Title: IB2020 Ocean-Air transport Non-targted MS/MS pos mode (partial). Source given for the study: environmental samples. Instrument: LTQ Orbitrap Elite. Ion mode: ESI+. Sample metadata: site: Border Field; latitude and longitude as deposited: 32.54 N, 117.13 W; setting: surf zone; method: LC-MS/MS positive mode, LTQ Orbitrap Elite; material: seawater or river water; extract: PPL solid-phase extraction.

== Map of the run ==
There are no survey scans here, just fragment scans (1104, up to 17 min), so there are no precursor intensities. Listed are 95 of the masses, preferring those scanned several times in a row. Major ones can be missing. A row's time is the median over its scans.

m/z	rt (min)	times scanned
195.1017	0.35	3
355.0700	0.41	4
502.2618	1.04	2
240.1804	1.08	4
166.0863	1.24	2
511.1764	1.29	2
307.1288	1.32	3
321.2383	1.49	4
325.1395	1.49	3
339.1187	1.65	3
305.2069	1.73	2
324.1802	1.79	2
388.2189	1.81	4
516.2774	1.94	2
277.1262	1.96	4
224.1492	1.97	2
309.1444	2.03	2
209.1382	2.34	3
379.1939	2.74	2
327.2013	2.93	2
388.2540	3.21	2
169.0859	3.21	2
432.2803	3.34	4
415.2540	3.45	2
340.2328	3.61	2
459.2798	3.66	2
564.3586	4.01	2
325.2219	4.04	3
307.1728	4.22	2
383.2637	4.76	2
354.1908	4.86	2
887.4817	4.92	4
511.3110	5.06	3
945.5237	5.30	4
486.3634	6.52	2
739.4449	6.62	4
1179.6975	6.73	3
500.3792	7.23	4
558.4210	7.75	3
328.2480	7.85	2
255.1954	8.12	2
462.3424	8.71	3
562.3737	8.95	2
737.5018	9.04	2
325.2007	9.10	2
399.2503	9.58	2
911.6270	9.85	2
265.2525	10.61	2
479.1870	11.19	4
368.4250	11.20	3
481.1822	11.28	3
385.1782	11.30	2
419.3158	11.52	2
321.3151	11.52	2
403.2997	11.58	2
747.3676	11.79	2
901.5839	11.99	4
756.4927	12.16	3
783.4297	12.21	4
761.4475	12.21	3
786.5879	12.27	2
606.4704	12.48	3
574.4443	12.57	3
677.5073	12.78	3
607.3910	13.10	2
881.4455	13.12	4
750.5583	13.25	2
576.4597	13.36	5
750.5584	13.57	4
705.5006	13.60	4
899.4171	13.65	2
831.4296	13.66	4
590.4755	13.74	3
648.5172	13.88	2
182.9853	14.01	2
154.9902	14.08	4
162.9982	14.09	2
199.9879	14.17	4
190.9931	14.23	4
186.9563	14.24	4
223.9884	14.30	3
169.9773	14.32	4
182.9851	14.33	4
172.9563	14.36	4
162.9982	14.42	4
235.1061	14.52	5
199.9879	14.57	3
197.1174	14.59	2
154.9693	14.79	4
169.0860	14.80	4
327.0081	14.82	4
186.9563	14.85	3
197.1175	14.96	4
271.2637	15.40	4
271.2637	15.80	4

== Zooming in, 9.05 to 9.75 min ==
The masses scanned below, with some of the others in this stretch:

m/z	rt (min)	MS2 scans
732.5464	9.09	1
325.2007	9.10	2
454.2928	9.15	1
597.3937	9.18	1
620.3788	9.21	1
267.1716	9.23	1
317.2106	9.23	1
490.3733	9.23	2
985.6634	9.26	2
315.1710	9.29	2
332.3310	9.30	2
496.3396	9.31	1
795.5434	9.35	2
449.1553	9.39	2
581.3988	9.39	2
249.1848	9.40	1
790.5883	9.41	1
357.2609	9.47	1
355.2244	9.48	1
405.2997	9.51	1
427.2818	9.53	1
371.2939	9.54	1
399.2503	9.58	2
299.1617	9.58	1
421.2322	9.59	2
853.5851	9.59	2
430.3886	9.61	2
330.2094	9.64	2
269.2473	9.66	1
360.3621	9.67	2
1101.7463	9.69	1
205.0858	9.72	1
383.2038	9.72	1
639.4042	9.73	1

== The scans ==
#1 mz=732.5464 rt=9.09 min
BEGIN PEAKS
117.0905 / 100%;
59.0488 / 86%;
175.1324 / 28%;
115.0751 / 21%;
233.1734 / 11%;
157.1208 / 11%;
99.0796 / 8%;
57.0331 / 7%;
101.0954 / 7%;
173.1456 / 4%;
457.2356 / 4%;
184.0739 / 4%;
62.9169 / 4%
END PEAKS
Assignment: Best structure, with high confidence: PPG (12), CC(O)COC(C)COC(C)COC(C)COC(C)COC(C)COC(C)COC(C)COC(C)COC(C)COC(C)COC(C)CO (C36H74O13, [M+NH4]+). Class: Organooxygen compounds.
Annotated peaks: m/z 57.0331 C3H5O+; m/z 59.0488 C3H7O+; m/z 99.0796 C6H11O+; m/z 101.0954 C6H13O+; m/z 115.0751 C6H11O2+; m/z 117.0905 C6H13O2+; m/z 157.1208 C9H17O2+; m/z 175.1324 C9H19O3+; m/z 233.1734 C12H25O4+
Ranked candidates for C36H74O13 [M+NH4]+: 93% PPG (12), CC(O)COC(C)COC(C)COC(C)COC(C)COC(C)COC(C)COC(C)COC(C)COC(C)COC(C)COC(C)CO; 7% not listed

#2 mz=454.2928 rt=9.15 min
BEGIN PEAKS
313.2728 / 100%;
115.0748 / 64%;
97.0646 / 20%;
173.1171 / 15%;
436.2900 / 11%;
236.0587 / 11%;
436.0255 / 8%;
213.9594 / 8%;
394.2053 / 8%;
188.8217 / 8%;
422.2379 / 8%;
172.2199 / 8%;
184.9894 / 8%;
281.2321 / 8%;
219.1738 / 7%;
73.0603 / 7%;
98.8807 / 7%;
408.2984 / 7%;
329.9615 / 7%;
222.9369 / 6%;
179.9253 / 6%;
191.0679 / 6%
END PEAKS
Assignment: LPE 16:0, C21H44NO7P, [M+H]+; lysophosphatidylethanolamine by its class-specific fragments.
Annotated peaks: m/z 97.0646 C6H9O+; m/z 115.0748 C6H11O2+; m/z 173.1171 C9H17O3+; m/z 219.1738 C15H23O+; m/z 313.2728 C19H37O3+

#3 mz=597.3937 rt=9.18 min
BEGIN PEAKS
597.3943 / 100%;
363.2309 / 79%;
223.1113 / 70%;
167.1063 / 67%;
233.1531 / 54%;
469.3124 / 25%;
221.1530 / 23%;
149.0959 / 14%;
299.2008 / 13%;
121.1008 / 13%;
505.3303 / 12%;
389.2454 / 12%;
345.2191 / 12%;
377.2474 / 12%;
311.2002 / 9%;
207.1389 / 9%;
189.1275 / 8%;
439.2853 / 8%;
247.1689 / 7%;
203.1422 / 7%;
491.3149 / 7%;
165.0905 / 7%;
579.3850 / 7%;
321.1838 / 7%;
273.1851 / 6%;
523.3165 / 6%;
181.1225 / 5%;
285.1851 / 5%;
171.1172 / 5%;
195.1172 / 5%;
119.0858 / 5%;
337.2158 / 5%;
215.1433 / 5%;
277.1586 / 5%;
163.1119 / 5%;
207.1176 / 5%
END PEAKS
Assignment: The ion is C40H53O4+. Class: Prenol lipids.
Annotated peaks: m/z 119.0858 C9H11+; m/z 121.1008 C9H13+; m/z 149.0959 C10H13O+; m/z 163.1119 C11H15O+; m/z 165.0905 C10H13O2+; m/z 167.1063 C10H15O2+; m/z 171.1172 C13H15+; m/z 181.1225 C11H17O2+; m/z 189.1275 C13H17O+; m/z 203.1422 C14H19O+; m/z 215.1433 C15H19O+; m/z 221.1530 C14H21O2+; m/z 223.1113 C16H15O+; m/z 233.1531 C15H21O2+; m/z 247.1689 C16H23O2+; m/z 277.1586 C20H21O+; m/z 311.2002 C21H27O2+; m/z 321.1838 C22H25O2+; m/z 337.2158 C23H29O2+; m/z 345.2191 C25H29O+; m/z 363.2309 C25H31O2+; m/z 389.2454 C27H33O2+; m/z 491.3149 C32H43O4+; m/z 505.3303 C33H45O4+ (loss of C7H8); m/z 597.3943 C40H53O4+ precursor

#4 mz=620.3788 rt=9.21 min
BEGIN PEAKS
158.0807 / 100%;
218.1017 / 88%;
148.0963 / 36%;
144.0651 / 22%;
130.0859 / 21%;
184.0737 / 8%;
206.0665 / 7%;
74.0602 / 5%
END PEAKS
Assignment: By mass alone: 158.0807 C7H12NO3+, 148.0963 C6H14NO3+, 144.0651 C6H10NO3+, 130.0859 C6H12NO2+, 74.0602 C3H8NO+.

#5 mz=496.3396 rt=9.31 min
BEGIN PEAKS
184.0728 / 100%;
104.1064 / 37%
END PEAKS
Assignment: Level 3: LPC 16:0 | C24H50NO7P | [M+H]+.
Annotated peaks: m/z 104.1064 C5H14NO+; m/z 184.0728 C5H15NO4P+

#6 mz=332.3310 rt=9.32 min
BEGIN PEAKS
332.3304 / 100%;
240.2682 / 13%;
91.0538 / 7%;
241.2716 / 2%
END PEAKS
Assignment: Benzyl-dimethyl-tetradecylammonium, CCCCCCCCCCCCCC[N+](C)(C)Cc1ccccc1 or a close isomer (C23H42N, [M]+). Class: Benzene and substituted derivatives.
Annotated peaks: m/z 91.0538 C7H7+; m/z 240.2682 C16H34N+ (loss of C7H8); m/z 332.3304 C23H42N+ precursor

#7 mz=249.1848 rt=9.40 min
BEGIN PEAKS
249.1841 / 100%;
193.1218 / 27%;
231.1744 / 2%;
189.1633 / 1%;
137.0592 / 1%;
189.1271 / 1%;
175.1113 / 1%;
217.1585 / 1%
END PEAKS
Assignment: The ion is C16H25O2+.
Annotated peaks: m/z 137.0592 C8H9O2+; m/z 175.1113 C12H15O+ (loss of C4H10O); m/z 189.1271 C13H17O+ (loss of C3H8O); m/z 189.1633 C14H21+ (loss of C2H4O2); m/z 193.1218 C12H17O2+ (loss of C4H8); m/z 217.1585 C15H21O+ (loss of CH4O); m/z 231.1744 C16H23O+ (loss of H2O); m/z 249.1841 C16H25O2+ precursor

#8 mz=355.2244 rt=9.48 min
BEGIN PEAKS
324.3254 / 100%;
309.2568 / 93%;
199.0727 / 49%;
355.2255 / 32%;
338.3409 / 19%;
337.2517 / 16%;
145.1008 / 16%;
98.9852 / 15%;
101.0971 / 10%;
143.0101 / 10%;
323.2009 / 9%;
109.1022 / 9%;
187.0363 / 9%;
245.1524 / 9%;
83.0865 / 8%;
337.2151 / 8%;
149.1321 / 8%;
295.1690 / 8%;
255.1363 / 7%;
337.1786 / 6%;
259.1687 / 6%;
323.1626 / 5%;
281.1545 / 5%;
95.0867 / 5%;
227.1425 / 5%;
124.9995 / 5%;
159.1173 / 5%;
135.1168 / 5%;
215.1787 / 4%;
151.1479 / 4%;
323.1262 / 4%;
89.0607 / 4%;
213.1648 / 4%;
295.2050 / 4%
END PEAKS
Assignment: Tentative composition C23H31O3+.

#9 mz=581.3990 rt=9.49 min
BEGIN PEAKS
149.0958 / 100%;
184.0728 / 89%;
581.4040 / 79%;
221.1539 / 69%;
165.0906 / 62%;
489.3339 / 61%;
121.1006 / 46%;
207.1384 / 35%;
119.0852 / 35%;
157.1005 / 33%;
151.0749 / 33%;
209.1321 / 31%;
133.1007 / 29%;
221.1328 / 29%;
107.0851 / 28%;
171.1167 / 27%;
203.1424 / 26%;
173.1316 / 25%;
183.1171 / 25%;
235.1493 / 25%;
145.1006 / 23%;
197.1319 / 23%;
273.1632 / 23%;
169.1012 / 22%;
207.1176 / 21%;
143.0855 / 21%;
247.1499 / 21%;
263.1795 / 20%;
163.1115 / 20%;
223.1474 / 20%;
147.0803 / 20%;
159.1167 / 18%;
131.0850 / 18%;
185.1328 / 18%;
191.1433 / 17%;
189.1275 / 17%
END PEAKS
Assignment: By mass alone: 173.1316 C13H17+, 171.1167 C13H15+, 165.0906 C10H13O2+, 163.1115 C11H15O+, 159.1167 C12H15+, 157.1005 C12H13+, 151.0749 C9H11O2+, 149.0958 C10H13O+, 145.1006 C11H13+, 143.0855 C11H11+, 133.1007 C10H13+, 131.0850 C10H11+, 121.1006 C9H13+, 119.0852 C9H11+, 107.0851 C8H11+.

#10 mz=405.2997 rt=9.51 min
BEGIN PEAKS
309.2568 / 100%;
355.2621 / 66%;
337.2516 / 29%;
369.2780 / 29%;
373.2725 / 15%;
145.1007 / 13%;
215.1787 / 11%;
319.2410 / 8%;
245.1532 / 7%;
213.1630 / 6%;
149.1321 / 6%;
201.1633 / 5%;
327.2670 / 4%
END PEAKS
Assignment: Putatively methyl (3alpha)-3-hydroxy-12-oxocholan-24-oate (C25H40O4, [M+H]+): COC(=O)CCC(C)C1CCC2C3CCC4CC(O)CCC4(C)C3CC(=O)C12C. (Lipids and lipid-like molecules / Steroids and steroid derivatives).
Annotated peaks: m/z 145.1007 C11H13+; m/z 149.1321 C11H17+; m/z 201.1633 C15H21+; m/z 213.1630 C16H21+; m/z 215.1787 C16H23+; m/z 245.1532 C16H21O2+; m/z 309.2568 C23H33+; m/z 319.2410 C24H31+; m/z 327.2670 C23H35O+ (loss of C2H6O3); m/z 337.2516 C24H33O+; m/z 355.2621 C24H35O2+; m/z 369.2780 C25H37O2+ (loss of 2 H2O); m/z 373.2725 C24H37O3+ (loss of CH4O)

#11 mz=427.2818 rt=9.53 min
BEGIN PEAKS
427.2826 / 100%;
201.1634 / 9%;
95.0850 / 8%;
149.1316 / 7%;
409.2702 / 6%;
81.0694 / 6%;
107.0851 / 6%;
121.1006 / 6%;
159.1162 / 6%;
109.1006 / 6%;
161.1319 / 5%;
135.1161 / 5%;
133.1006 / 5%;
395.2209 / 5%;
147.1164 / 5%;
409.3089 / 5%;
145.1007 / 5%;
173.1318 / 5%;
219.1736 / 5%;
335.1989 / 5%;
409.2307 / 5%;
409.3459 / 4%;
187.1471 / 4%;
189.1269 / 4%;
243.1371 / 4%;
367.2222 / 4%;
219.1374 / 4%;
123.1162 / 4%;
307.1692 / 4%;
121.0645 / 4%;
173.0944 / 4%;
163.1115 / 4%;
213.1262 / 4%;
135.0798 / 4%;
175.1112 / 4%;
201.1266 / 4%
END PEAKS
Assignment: Appears at about the same time as scan 10, and together they fit one molecule, C25H40O4, as [M+H]+ there and [M+Na]+ here. methyl (3alpha)-3-hydroxy-12-oxocholan-24-oate, COC(=O)CCC(C)C1CCC2C3CCC4CC(O)CCC4(C)C3CC(=O)C12C or a close isomer (C25H40O4, [M+Na]+). Class: Steroids and steroid derivatives. Another ion of the same compound would help confirm this.
Annotated peaks: m/z 81.0694 C6H9+; m/z 95.0850 C7H11+; m/z 107.0851 C8H11+; m/z 109.1006 C8H13+; m/z 121.0645 C8H9O+; m/z 121.1006 C9H13+; m/z 123.1162 C9H15+; m/z 133.1006 C10H13+; m/z 135.0798 C9H11O+; m/z 135.1161 C10H15+; m/z 145.1007 C11H13+; m/z 147.1164 C11H15+; m/z 149.1316 C11H17+; m/z 159.1162 C12H15+; m/z 161.1319 C12H17+; m/z 163.1115 C11H15O+; m/z 173.1318 C13H17+; m/z 175.1112 C12H15O+; m/z 187.1471 C14H19+; m/z 189.1269 C13H17O+; m/z 201.1266 C14H17O+; m/z 201.1634 C15H21+; m/z 213.1262 C15H17O+; m/z 219.1374 C14H19O2+; m/z 219.1736 C15H23O+; m/z 243.1371 C16H19O2+; m/z 367.2222 C22H32NaO3+ (loss of C3H8O); m/z 409.2702 C25H38NaO3+ (loss of H2O); m/z 427.2826 C25H40NaO4+ precursor

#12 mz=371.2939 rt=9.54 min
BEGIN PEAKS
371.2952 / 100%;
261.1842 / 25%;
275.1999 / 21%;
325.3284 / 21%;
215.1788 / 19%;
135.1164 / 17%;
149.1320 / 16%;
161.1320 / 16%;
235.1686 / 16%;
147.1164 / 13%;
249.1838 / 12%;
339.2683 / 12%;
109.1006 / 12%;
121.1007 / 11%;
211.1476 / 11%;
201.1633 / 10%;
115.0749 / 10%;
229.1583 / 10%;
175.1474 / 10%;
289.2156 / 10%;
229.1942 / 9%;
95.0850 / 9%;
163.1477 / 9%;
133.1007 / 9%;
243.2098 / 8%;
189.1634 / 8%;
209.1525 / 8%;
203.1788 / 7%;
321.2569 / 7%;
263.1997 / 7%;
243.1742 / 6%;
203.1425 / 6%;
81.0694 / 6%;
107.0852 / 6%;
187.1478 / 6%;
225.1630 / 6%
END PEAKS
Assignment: [M+H-2H2O]+ of C25H42O4; probably Methyl Deoxycholate, COC(=O)CCC(C)C1CCC2C3CCC4CC(O)CCC4(C)C3CC(O)C12C or a near isomer. Class: Steroids and steroid derivatives.
Annotated peaks: m/z 81.0694 C6H9+; m/z 95.0850 C7H11+; m/z 107.0852 C8H11+; m/z 109.1006 C8H13+; m/z 115.0749 C6H11O2+; m/z 121.1007 C9H13+; m/z 133.1007 C10H13+; m/z 135.1164 C10H15+; m/z 147.1164 C11H15+; m/z 149.1320 C11H17+; m/z 161.1320 C12H17+; m/z 163.1477 C12H19+; m/z 175.1474 C13H19+; m/z 187.1478 C14H19+; m/z 189.1634 C14H21+; m/z 201.1633 C15H21+; m/z 203.1425 C14H19O+; m/z 203.1788 C15H23+; m/z 209.1525 C13H21O2+; m/z 211.1476 C16H19+; m/z 215.1788 C16H23+; m/z 225.1630 C17H21+; m/z 229.1583 C16H21O+; m/z 229.1942 C17H25+; m/z 235.1686 C15H23O2+; m/z 243.1742 C17H23O+; m/z 243.2098 C18H27+; m/z 249.1838 C16H25O2+; m/z 261.1842 C17H25O2+; m/z 263.1997 C17H27O2+; m/z 275.1999 C18H27O2+ (loss of C7H12); m/z 289.2156 C19H29O2+ (loss of C6H10); m/z 321.2569 C24H33+; m/z 371.2952 C25H39O2+ precursor
Ranked candidates for C25H42O4 [M+H-2H2O]+: 23% Methyl Deoxycholate, COC(=O)CCC(C)C1CCC2C3CCC4CC(O)CCC4(C)C3CC(O)C12C; 77% not listed

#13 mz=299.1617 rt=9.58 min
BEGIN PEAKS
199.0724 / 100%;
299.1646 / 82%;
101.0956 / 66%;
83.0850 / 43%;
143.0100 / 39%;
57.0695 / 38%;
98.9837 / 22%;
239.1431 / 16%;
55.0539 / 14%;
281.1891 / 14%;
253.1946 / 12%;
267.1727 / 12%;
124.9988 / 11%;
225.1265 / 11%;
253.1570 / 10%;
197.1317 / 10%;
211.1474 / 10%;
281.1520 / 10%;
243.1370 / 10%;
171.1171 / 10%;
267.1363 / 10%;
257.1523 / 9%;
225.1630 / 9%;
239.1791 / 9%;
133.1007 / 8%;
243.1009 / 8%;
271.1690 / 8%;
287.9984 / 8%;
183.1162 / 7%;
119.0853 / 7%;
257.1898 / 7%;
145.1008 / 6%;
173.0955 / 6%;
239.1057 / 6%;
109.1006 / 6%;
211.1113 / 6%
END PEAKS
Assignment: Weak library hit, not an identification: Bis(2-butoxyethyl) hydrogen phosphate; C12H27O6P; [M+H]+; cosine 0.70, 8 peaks. Ranked ion formulas (unconfirmed): C12H28O6P+, score 0.89. Top candidate: [M+H]+ of C12H27O6P. Assuming C12H28O6P+: fragment formulas: 199.0724 C6H16O5P+, 145.1008 C11H13+, 143.0100 C2H8O5P+, 133.1007 C10H13+, 124.9988 C2H6O4P+, 119.0853 C9H11+, 109.1006 C8H13+, 101.0956 C6H13O+, 98.9837 H4O4P+, 83.0850 C6H11+, 57.0695 C4H9+, 55.0539 C4H7+.

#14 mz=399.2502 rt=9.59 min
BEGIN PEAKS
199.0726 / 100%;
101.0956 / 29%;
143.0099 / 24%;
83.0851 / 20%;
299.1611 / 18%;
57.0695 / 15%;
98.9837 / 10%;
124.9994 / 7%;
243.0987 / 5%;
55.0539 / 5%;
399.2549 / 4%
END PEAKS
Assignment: Putatively Tri(butoxyethyl)phosphate (C18H39O7P, [M+H]+): CCCCOCCOP(=O)(OCCOCCCC)OCCOCCCC. (Organic phosphoric acids and derivatives).
Annotated peaks: m/z 57.0695 C4H9+; m/z 83.0851 C6H11+; m/z 98.9837 H4O4P+; m/z 101.0956 C6H13O+; m/z 124.9994 C2H6O4P+; m/z 143.0099 C2H8O5P+; m/z 199.0726 C6H16O5P+; m/z 243.0987 C8H20O6P+; m/z 299.1611 C12H28O6P+

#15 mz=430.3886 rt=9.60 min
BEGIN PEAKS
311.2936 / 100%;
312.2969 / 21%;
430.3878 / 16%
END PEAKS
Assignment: Tentative composition C25H52NO4+.
Annotated peaks: m/z 311.2936 C20H39O2+; m/z 430.3878 C25H52NO4+ precursor
Ranked candidates: 23% bis(2-hydroxyethyl)-methyl-(2-octadecanoyloxyethyl)azanium, CCCCCCCCCCCCCCCCCC(=O)OCC[N+](C)(CCO)CCO as [M]+; 7% 2-(2-prop-2-enoxyethoxy)ethyl octadecanoate, C=CCOCCOCCOC(=O)CCCCCCCCCCCCCCCCC as [M+NH4]+; 70% not listed

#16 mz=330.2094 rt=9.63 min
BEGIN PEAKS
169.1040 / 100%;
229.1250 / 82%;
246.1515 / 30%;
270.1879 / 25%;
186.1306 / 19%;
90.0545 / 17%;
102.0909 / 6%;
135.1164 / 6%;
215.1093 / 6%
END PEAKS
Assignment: C17H32NO3S+; most likely C17H31NO3S as [M+H]+. No structure assigned. Class: Carboxylic acids and derivatives.
Annotated peaks: m/z 90.0545 C3H8NO2+; m/z 102.0909 C5H12NO+; m/z 135.1164 C10H15+; m/z 169.1040 C10H17S+; m/z 186.1306 C10H20NS+; m/z 215.1093 C11H19O2S+; m/z 229.1250 C12H21O2S+; m/z 246.1515 C12H24NO2S+ (loss of C5H8O); m/z 270.1879 C15H28NOS+ (loss of C2H4O2)

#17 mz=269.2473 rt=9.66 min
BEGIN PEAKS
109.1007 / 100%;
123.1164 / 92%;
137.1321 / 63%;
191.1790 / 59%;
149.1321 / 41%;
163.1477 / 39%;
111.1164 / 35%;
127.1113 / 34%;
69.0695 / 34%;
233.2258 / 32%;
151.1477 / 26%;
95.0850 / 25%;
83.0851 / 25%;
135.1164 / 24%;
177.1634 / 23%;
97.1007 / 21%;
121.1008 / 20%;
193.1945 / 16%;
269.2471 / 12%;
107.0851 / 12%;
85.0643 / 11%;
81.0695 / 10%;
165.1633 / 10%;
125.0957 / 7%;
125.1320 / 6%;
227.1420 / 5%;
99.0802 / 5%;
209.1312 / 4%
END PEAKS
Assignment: C17H33O2+; most likely C17H32O2 as [M+H]+. No structure assigned.
Annotated peaks: m/z 69.0695 C5H9+; m/z 81.0695 C6H9+; m/z 83.0851 C6H11+; m/z 85.0643 C5H9O+; m/z 95.0850 C7H11+; m/z 97.1007 C7H13+; m/z 99.0802 C6H11O+; m/z 107.0851 C8H11+; m/z 109.1007 C8H13+; m/z 111.1164 C8H15+; m/z 121.1008 C9H13+; m/z 123.1164 C9H15+; m/z 125.0957 C8H13O+; m/z 125.1320 C9H17+; m/z 127.1113 C8H15O+; m/z 135.1164 C10H15+; m/z 137.1321 C10H17+; m/z 151.1477 C11H19+; m/z 165.1633 C12H21+; m/z 191.1790 C14H23+; m/z 193.1945 C14H25+ (loss of C3H8O2); m/z 233.2258 C17H29+ (loss of 2 H2O); m/z 269.2471 C17H33O2+ precursor
Ranked candidates for C17H32O2 [M+H]+: 16% CC(O)CC1C(C)(O)CCC2C(C)(C)CCCC21C; 84% not listed

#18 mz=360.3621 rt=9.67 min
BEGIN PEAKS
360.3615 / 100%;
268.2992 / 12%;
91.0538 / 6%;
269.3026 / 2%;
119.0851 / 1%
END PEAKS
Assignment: Cetalkonium, CCCCCCCCCCCCCCCC[N+](C)(C)Cc1ccccc1 or a close isomer (C25H46N, [M]+). Class: Benzene and substituted derivatives.
Annotated peaks: m/z 91.0538 C7H7+; m/z 119.0851 C9H11+; m/z 268.2992 C18H38N+ (loss of C7H8); m/z 360.3615 C25H46N+ precursor

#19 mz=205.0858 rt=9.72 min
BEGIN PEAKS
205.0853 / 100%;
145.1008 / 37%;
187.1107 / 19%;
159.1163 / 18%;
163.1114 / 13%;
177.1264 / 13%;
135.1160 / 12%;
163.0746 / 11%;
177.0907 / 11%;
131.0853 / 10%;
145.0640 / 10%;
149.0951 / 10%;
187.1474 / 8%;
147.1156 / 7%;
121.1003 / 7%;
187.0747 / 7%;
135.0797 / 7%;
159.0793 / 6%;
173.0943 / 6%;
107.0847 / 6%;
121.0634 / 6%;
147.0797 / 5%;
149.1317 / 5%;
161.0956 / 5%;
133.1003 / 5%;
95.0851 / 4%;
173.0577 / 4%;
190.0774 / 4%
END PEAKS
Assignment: The ion is C12H13O3+. Possibly formed in the source.
Annotated peaks: m/z 107.0847 C8H11+ (loss of C4H2O3); m/z 121.0634 C8H9O+ (loss of C4H4O2); m/z 121.1003 C9H13+ (loss of C3O3); m/z 131.0853 C10H11+ (loss of C2H2O3); m/z 133.1003 C10H13+ (loss of C2O3); m/z 135.0797 C9H11O+ (loss of C3H2O2); m/z 145.0640 C10H9O+ (loss of C2H4O2); m/z 147.0797 C10H11O+ (loss of C2H2O2); m/z 149.0951 C10H13O+ (loss of C2O2); m/z 159.0793 C11H11O+ (loss of CH2O2); m/z 161.0956 C11H13O+ (loss of CO2); m/z 163.0746 C10H11O2+ (loss of C2H2O); m/z 177.0907 C11H13O2+ (loss of CO); m/z 187.0747 C12H11O2+ (loss of H2O); m/z 205.0853 C12H13O3+ precursor

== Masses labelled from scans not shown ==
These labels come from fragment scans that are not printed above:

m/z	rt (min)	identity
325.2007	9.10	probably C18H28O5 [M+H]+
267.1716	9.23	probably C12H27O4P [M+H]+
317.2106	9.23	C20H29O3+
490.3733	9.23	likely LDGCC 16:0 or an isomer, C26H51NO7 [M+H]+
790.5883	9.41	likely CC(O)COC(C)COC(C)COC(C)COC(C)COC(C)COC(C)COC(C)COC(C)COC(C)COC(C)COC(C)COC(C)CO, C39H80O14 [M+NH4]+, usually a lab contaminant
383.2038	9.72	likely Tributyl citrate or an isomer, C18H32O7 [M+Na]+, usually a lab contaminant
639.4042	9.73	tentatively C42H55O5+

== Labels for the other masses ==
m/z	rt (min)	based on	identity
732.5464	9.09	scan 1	PPG (12), C36H74O13 [M+NH4]+, usually a lab contaminant
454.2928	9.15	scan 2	LPE 16:0, C21H44NO7P [M+H]+
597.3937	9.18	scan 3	C40H53O4+
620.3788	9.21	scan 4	unknown
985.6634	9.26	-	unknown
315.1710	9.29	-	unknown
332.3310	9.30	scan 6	Benzyl-dimethyl-tetradecylammonium or an isomer, C23H42N [M]+, usually a lab contaminant
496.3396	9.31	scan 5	LPC 16:0, C24H50NO7P [M+H]+
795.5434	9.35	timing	probably [M+Na]+ of the molecule that gives 790.5883 (C39H80O14), usually a lab contaminant
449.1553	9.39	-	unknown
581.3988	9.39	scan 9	unknown
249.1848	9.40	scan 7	C16H25O2+
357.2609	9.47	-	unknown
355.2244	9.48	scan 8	tentatively C23H31O3+
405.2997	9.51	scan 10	putatively methyl (3alpha)-3-hydroxy-12-oxocholan-24-oate, C25H40O4 [M+H]+
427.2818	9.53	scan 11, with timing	probably [M+Na]+ of the molecule that gives 405.2997 (C25H40O4)
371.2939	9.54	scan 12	likely Methyl Deoxycholate or an isomer, C25H42O4 [M+H-2H2O]+
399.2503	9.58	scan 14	putatively Tri(butoxyethyl)phosphate, C18H39O7P [M+H]+, usually a lab contaminant
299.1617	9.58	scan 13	unknown
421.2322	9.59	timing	probably [M+Na]+ of the molecule that gives 399.2503 (putatively Tri(butoxyethyl)phosphate), usually a lab contaminant
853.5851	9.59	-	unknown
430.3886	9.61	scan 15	tentatively C25H52NO4+
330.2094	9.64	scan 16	probably C17H31NO3S [M+H]+
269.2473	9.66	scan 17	probably C17H32O2 [M+H]+
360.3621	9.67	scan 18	Cetalkonium or an isomer, C25H46N [M]+, usually a lab contaminant
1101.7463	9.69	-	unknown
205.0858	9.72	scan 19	C12H13O3+

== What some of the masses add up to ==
- At 9.41 min, 2 masses probably come from one molecule, likely CC(O)COC(C)COC(C)COC(C)COC(C)COC(C)COC(C)COC(C)COC(C)COC(C)COC(C)COC(C)COC(C)CO (C39H80O14), usually a lab contaminant: 790.5883 [M+NH4]+ and 795.5434 [M+Na]+.
- At 9.51 min, 2 masses probably come from one molecule, putatively methyl (3alpha)-3-hydroxy-12-oxocholan-24-oate (C25H40O4): 405.2997 [M+H]+ and 427.2818 [M+Na]+.
- At 9.58 min, 2 masses probably come from one molecule, putatively Tri(butoxyethyl)phosphate (C18H39O7P), usually a lab contaminant: 399.2503 [M+H]+ and 421.2322 [M+Na]+.